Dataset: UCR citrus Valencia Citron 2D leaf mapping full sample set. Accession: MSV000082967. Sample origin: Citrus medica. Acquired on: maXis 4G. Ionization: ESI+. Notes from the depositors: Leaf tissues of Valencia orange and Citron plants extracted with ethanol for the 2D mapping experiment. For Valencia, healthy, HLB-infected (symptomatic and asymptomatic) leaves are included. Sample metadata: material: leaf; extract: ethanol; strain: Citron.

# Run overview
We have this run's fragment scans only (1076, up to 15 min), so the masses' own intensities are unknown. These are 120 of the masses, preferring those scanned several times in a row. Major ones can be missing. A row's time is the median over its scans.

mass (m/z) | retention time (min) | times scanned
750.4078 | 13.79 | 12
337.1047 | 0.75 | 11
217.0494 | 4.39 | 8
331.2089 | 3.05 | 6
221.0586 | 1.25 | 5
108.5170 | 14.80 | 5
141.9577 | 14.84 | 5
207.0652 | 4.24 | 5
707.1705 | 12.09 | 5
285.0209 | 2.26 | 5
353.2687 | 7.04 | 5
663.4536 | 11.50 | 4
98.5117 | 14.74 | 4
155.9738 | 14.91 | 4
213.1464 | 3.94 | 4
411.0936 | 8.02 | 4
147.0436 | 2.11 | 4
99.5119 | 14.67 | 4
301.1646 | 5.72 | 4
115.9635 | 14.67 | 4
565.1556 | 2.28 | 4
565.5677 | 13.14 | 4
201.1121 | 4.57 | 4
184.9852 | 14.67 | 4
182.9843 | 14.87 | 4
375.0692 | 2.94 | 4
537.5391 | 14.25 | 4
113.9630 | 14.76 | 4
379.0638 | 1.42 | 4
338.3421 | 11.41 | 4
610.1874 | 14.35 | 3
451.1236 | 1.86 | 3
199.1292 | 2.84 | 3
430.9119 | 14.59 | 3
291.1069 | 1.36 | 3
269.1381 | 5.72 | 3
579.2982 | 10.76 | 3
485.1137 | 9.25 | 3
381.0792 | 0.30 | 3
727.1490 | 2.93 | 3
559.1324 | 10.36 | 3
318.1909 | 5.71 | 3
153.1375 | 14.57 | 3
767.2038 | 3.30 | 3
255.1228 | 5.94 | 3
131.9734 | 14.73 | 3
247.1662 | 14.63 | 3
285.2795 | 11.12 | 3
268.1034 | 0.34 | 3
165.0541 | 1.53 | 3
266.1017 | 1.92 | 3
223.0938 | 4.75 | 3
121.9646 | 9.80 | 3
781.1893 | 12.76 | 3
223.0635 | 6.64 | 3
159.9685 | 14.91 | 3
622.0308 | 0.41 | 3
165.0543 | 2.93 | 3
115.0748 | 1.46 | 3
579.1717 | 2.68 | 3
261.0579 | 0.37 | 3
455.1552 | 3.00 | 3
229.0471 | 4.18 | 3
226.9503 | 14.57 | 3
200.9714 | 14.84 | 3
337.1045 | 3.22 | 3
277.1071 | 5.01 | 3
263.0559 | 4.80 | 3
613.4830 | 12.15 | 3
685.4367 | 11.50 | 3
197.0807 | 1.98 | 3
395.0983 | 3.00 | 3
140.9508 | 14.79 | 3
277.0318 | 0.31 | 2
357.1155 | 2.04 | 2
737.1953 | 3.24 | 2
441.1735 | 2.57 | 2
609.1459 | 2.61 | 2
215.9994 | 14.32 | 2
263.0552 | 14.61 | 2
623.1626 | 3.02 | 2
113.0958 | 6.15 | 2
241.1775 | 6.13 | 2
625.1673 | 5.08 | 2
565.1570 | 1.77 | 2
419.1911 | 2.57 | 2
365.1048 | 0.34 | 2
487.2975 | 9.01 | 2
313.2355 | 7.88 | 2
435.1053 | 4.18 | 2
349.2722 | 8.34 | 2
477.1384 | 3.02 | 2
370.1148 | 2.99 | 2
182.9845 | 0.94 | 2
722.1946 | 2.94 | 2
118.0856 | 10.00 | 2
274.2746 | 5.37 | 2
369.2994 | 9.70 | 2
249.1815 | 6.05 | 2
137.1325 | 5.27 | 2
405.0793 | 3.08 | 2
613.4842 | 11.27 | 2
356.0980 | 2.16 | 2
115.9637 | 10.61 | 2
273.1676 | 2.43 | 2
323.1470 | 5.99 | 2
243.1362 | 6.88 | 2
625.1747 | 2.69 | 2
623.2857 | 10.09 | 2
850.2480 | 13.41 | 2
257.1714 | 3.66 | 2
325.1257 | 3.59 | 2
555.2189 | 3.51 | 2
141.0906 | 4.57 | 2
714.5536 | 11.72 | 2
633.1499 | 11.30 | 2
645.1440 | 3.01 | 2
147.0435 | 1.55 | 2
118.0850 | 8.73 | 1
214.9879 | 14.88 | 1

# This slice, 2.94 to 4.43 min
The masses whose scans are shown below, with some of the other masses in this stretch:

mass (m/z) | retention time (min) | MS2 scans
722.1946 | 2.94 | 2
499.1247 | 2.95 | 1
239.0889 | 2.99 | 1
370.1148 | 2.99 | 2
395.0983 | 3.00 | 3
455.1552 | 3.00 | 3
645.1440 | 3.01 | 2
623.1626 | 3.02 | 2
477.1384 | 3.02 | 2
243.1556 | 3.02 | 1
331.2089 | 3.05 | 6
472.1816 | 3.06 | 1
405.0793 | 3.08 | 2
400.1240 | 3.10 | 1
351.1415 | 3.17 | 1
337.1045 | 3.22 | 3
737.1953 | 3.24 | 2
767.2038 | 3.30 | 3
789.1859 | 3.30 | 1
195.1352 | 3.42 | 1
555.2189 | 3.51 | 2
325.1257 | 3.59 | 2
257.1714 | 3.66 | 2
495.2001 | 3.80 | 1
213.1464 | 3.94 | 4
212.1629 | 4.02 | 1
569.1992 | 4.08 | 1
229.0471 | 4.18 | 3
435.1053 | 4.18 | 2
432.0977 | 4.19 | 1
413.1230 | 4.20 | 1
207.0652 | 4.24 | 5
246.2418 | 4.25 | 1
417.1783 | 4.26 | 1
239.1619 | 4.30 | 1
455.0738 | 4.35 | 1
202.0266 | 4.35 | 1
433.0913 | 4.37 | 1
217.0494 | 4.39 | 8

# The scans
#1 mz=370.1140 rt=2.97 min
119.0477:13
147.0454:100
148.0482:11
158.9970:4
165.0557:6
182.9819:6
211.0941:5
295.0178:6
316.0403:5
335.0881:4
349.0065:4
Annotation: Composition C16H20NO9+; not identified further. This ion alone may not settle the call.

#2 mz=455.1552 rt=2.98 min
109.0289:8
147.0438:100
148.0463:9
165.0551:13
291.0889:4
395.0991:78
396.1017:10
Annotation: Likely formula C21H26O11 ([M+H]+, ion C21H27O11+). (p = 0.97). Class: Cinnamic acids and derivatives.
Peak assignments: 395.0991 C18H19O10+; 291.0889 C8H19O11+; 165.0551 C9H9O3+; 147.0438 C9H7O2+; 109.0289 C6H5O2+

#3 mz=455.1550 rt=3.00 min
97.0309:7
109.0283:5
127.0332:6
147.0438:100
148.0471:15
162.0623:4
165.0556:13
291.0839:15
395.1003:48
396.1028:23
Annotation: Best ion formula, uncertain: C21H27O11+. A better scan would help confirm this. (p = 0.79).
Peak assignments: 291.0839 C15H15O6+; 147.0438 C9H7O2+; 109.0283 C6H5O2+

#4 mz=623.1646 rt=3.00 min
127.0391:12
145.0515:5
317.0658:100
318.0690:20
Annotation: Tentatively COc1cc(-c2oc3cc(O)cc(O)c3c(=O)c2OC2OC(COC(=O)CC(C)(O)CC(=O)O)C(O)C(O)C2O)ccc1O or a related isomer (C28H30O16, [M+H]+). (p = 0.55).
Peak assignments: 317.0658 C16H13O7+; 127.0391 C6H7O3+

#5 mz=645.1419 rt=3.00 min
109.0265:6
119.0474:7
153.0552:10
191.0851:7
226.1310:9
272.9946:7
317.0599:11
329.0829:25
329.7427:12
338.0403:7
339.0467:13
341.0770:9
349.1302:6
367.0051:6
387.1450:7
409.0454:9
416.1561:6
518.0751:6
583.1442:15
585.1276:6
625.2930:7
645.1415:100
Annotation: Comes out with scan 4, and together they fit one molecule, C28H30O16, as [M+H]+ there and [M+Na]+ here. Tentatively COc1cc(-c2oc3cc(O)cc(O)c3c(=O)c2OC2OC(COC(=O)CC(C)(O)CC(=O)O)C(O)C(O)C2O)ccc1O or a related isomer (C28H30O16, [M+Na]+). (p = 0.51).
Peak assignments: 645.1415 precursor; 583.1442 C27H28NaO13+; 387.1450 C21H23O7+; 191.0851 C15H11+; 153.0552 C8H9O3+; 119.0474 C6H8NaO+; 109.0265 C4H6NaO2+
Ranked candidates for C28H30O16 [M+Na]+: COc1cc(-c2oc3cc(O)cc(O)c3c(=O)c2OC2OC(COC(=O)CC(C)(O)CC(=O)O)C(O)C(O)C2O)ccc1O, p=7%; COc1cc(-c2cc(=O)c3c(O)c(O)c(OC4OC(COC(=O)CC(C)(O)CC(=O)O)C(O)C(O)C4O)cc3o2)ccc1O, p=6%; something else, p=87%

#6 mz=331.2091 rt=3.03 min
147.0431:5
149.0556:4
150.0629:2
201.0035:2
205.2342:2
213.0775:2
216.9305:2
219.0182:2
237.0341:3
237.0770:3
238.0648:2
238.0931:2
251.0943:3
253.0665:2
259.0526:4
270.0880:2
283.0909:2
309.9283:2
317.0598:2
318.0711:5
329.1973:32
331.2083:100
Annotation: Best ion formula, uncertain: C15H32NaO6+. This ion alone may not settle the call.

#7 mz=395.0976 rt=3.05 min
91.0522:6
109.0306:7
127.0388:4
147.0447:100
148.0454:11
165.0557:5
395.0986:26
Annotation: Best ion formula, uncertain: C18H19O10+. Possibly formed in the source. (p = 0.76).
Peak assignments: 395.0986 precursor; 147.0447 C9H7O2+; 127.0388 C6H7O3+

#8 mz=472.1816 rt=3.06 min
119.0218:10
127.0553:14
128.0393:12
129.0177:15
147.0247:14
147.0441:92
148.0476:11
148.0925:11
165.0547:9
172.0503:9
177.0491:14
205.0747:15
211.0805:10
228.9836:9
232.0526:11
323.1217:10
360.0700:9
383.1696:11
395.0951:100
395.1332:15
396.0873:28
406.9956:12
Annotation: Comes out with scan 2, and the two masses fit one molecule, C21H26O11, as [M+H]+ there and [M+NH4]+ here. So this ion is probably C21H30NO11+.
Peak assignments: 395.1332 C19H23O9+; 395.0951 C18H19O10+; 383.1696 C19H27O8+; 211.0805 C7H15O7+; 165.0547 C9H9O3+; 147.0441 C9H7O2+; 129.0177 C5H5O4+

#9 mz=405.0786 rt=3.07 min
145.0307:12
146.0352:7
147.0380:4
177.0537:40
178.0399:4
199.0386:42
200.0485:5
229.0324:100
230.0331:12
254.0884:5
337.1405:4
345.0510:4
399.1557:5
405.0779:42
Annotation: Likely formula C17H18O10 ([M+Na]+, ion C17H18NaO10+). (p = 0.97).
Peak assignments: 405.0779 precursor; 199.0386 C12H7O3+; 177.0537 C10H9O3+
Ranked candidates for C17H18O10 [M+Na]+: COC(=O)C(O)C1OC(=O)C(O)C1OC(=O)C=Cc1ccc(O)c(OC)c1, p=21%; COC(=O)C(CC(=O)O)C(OC(=O)C=Cc1ccc(O)c(OC)c1)C(=O)O (in silico), p=9%; COC(=O)C(OC(=O)C=Cc1ccc(O)c(OC)c1)C(CC(=O)O)C(=O)O (in silico), p=3%; something else, p=67%

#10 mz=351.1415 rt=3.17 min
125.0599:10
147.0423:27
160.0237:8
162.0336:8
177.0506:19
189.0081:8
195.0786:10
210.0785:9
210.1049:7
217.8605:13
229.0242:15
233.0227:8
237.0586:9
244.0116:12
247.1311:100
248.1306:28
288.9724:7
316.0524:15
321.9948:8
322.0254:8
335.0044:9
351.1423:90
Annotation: Best ion formula, uncertain: C16H24NaO7+. (p = 0.61).
Peak assignments: 351.1423 precursor; 195.0786 C14H11O+; 177.0506 C8H10NaO3+; 125.0599 C7H9O2+

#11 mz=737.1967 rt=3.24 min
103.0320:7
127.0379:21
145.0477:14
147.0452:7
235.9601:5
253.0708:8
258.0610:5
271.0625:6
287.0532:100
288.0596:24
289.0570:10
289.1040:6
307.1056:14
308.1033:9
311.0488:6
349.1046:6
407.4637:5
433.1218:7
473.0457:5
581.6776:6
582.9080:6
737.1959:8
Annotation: Likely formula C33H36O19 ([M+H]+, ion C33H37O19+). A better scan would help confirm this. (p = 0.76).
Peak assignments: 737.1959 precursor; 349.1046 C21H17O5+; 289.1040 C16H17O5+; 287.0532 C15H11O6+; 253.0708 C12H13O6+; 127.0379 C6H7O3+

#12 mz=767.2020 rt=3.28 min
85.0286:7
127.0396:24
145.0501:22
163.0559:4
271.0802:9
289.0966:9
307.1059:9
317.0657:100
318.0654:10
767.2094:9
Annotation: Likely formula C34H38O20 ([M+H]+, ion C34H39O20+). (p = 0.84).
Peak assignments: 767.2094 precursor; 317.0657 C16H13O7+; 271.0802 C12H15O7+; 145.0501 C6H9O4+; 127.0396 C6H7O3+; 85.0286 C4H5O2+
Ranked candidates for C34H38O20 [M+H]+: COc1cc(-c2oc3cc(O)cc(O)c3c(=O)c2OC2OC(COC(=O)CC(C)(O)CC(=O)O)C(O)C(O)C2OC2OC(C)C(=O)C(O)C2O)ccc1O (in silico), p=11%; something else, p=89%

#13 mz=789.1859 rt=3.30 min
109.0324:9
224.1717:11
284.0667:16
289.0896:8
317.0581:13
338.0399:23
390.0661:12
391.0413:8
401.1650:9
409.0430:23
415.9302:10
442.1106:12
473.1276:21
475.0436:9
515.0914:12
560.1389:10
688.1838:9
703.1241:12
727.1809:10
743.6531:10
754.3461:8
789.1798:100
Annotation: Comes out with scan 12, and the two masses fit one molecule, C34H38O20, as [M+H]+ there and [M+Na]+ here. The ion is then C34H38NaO20+.
Peak assignments: 789.1798 precursor; 727.1809 C33H36NaO17+; 515.0914 C26H20NaO10+; 475.0436 C19H16NaO13+; 401.1650 C15H29O12+

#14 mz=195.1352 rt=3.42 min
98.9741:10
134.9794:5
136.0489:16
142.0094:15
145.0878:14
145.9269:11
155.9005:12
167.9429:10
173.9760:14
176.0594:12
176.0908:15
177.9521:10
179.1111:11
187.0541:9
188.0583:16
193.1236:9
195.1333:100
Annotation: Composition C10H20NaO2+; not identified further. This ion alone may not settle the call.

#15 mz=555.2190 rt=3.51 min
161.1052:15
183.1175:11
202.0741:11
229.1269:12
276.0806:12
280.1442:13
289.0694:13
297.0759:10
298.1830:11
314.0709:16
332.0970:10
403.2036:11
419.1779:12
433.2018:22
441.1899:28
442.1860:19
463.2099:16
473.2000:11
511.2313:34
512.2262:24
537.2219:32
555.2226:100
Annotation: Best ion formula, uncertain: C28H36NaO10+. A better scan would help confirm this.

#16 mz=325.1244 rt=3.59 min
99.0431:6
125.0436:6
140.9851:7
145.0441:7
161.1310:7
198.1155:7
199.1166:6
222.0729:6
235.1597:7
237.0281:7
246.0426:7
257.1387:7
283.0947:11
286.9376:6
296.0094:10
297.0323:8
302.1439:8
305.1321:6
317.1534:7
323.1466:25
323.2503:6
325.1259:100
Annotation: Formula: undetermined. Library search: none.

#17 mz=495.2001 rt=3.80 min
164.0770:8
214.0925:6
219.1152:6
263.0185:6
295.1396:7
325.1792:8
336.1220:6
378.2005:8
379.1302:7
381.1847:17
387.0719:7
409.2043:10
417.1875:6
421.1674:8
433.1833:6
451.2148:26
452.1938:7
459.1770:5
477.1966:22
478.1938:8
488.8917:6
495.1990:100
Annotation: Best ion formula, uncertain: C26H32NaO8+. A better scan would help confirm this.

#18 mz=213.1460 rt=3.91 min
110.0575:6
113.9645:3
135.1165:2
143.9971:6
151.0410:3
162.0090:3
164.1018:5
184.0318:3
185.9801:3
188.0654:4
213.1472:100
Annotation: Best ion formula, uncertain: C10H22NaO3+. This ion alone may not settle the call.

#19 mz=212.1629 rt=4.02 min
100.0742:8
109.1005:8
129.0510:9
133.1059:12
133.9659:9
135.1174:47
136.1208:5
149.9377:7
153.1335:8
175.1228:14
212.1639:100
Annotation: Composition C12H22NO2+; not identified further. A better scan would help confirm this. (p = 0.95).
Peak assignments: 212.1639 precursor; 135.1174 C10H15+; 109.1005 C8H13+; 100.0742 C5H10NO+

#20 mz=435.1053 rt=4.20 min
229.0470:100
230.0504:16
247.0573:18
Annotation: Composition C22H20NaO8+; not identified further. (p = 0.99)

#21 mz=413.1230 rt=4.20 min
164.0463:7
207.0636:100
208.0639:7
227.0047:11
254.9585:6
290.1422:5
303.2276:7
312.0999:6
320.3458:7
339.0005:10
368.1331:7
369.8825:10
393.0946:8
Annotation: Likely formula C11H10O4 ([2M+H]+, ion C22H21O8+). This ion alone may not settle the call. (p = 0.76).
Peak assignments: 207.0636 C11H11O4+

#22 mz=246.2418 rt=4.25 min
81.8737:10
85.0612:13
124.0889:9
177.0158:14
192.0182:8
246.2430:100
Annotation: Best ion formula, uncertain: C14H32NO2+. A better scan would help confirm this.

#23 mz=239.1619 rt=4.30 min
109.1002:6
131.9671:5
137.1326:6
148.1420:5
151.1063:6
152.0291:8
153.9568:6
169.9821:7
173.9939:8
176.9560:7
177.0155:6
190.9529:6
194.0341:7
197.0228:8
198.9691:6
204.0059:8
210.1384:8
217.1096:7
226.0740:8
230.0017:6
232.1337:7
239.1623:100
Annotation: Composition C12H24NaO3+; not identified further. This ion alone may not settle the call.

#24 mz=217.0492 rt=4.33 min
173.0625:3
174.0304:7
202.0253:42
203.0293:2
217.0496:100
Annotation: Composition C12H9O4+; not identified further. A better scan would help confirm this. (p = 0.98)

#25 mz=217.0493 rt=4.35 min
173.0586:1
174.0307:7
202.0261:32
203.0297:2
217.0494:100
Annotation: Neutral formula C12H8O4 ([M+H]+); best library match Bergapten, SMILES c12cc3occc3c(OC)c1ccc(=O)o2. The isomer Isobergaptene (COc1cc2occc2c2oc(=O)ccc12) fits about as well.
Peak assignments: 217.0494 precursor; 173.0586 C11H9O2+

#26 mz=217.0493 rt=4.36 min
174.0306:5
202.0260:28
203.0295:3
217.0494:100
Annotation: Composition C12H9O4+; not identified further. (p = 1.00) Class: Coumarins and derivatives.

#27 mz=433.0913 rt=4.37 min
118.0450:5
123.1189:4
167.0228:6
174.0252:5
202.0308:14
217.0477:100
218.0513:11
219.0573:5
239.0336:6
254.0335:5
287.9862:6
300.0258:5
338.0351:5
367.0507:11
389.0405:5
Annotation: Appears at about the same time as scan 25, and the two masses fit one molecule, C12H8O4, as [M+H]+ there and [2M+H]+ here. That would make the ion C24H17O8+.
Peak assignments: 217.0477 C12H9O4+

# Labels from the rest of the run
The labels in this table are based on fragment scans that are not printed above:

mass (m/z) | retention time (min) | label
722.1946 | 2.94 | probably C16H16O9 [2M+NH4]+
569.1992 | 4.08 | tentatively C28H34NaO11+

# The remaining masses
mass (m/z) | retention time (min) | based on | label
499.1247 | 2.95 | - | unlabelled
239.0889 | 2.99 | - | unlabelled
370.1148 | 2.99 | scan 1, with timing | probably [M+NH4]+ of the molecule that gives 722.1946 (C16H16O9)
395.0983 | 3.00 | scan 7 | tentatively C18H19O10+
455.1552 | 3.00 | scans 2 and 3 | probably C21H26O11 [M+H]+
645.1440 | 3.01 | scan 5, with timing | probably [M+Na]+ of the molecule that gives 623.1626 (C28H30O16)
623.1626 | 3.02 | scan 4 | tentatively COc1cc(-c2oc3cc(O)cc(O)c3c(=O)c2OC2OC(COC(=O)CC(C)(O)CC(=O)O)C(O)C(O)C2O)ccc1O or an isomer, C28H30O16 [M+H]+
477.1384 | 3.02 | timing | probably [M+Na]+ of the molecule that gives 455.1552 (C21H26O11)
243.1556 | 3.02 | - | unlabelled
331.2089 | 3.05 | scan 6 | tentatively C15H32NaO6+
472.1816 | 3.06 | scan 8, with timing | probably [M+NH4]+ of the molecule that gives 455.1552 (C21H26O11)
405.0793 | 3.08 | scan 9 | probably C17H18O10 [M+Na]+
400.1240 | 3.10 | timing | probably [M+NH4]+ of the molecule that gives 405.0793 (C17H18O10)
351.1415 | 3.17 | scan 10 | tentatively C16H24NaO7+
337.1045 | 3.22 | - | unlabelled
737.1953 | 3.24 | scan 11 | probably C33H36O19 [M+H]+
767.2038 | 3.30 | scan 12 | probably C34H38O20 [M+H]+
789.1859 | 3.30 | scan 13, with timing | probably [M+Na]+ of the molecule that gives 767.2038 (C34H38O20)
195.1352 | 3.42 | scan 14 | probably C10H20NaO2+
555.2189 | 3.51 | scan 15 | tentatively C28H36NaO10+
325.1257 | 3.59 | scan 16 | unlabelled
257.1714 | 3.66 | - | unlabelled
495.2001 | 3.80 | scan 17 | tentatively C26H32NaO8+
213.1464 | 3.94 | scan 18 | tentatively C10H22NaO3+
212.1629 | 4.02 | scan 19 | probably C12H22NO2+
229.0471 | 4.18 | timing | probably [M+Na]+ of the molecule that gives 413.1230 (C11H10O4)
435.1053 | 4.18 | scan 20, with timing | probably [2M+Na]+ of the molecule that gives 413.1230 (C11H10O4)
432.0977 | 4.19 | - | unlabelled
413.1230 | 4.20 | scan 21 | probably C11H10O4 [2M+H]+
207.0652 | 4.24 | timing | probably [M+H]+ of the molecule that gives 413.1230 (C11H10O4)
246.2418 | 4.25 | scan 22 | tentatively C14H32NO2+
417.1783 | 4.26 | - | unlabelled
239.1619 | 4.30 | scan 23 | probably C12H24NaO3+
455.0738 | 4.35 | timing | probably [2M+Na]+ of the molecule that gives 217.0494 (putatively Bergapten or an isomer)
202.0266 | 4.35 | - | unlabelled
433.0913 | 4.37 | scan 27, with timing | probably [2M+H]+ of the molecule that gives 217.0494 (putatively Bergapten or an isomer)
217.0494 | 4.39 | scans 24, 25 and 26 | putatively Bergapten or an isomer, C12H8O4 [M+H]+

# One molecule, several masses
- At 2.94 min, 2 masses probably come from one molecule, C16H16O9: 722.1946 [2M+NH4]+ and 370.1148 [M+NH4]+.
- At 3.00 min, 3 masses probably come from one molecule, C21H26O11: 455.1552 [M+H]+, 477.1384 [M+Na]+ and 472.1816 [M+NH4]+.
- At 3.02 min, 2 masses probably come from one molecule, tentatively COc1cc(-c2oc3cc(O)cc(O)c3c(=O)c2OC2OC(COC(=O)CC(C)(O)CC(=O)O)C(O)C(O)C2O)ccc1O or an isomer (C28H30O16): 623.1626 [M+H]+ and 645.1440 [M+Na]+.
- At 3.08 min, 2 masses probably come from one molecule, C17H18O10: 405.0793 [M+Na]+ and 400.1240 [M+NH4]+.
- At 3.30 min, 2 masses probably come from one molecule, C34H38O20: 767.2038 [M+H]+ and 789.1859 [M+Na]+.
- At 4.20 min, 4 masses probably come from one molecule, C11H10O4: 413.1230 [2M+H]+, 207.0652 [M+H]+, 229.0471 [M+Na]+ and 435.1053 [2M+Na]+.
- At 4.39 min, 3 masses probably come from one molecule, putatively Bergapten or an isomer (C12H8O4): 217.0494 [M+H]+, 433.0913 [2M+H]+ and 455.0738 [2M+Na]+.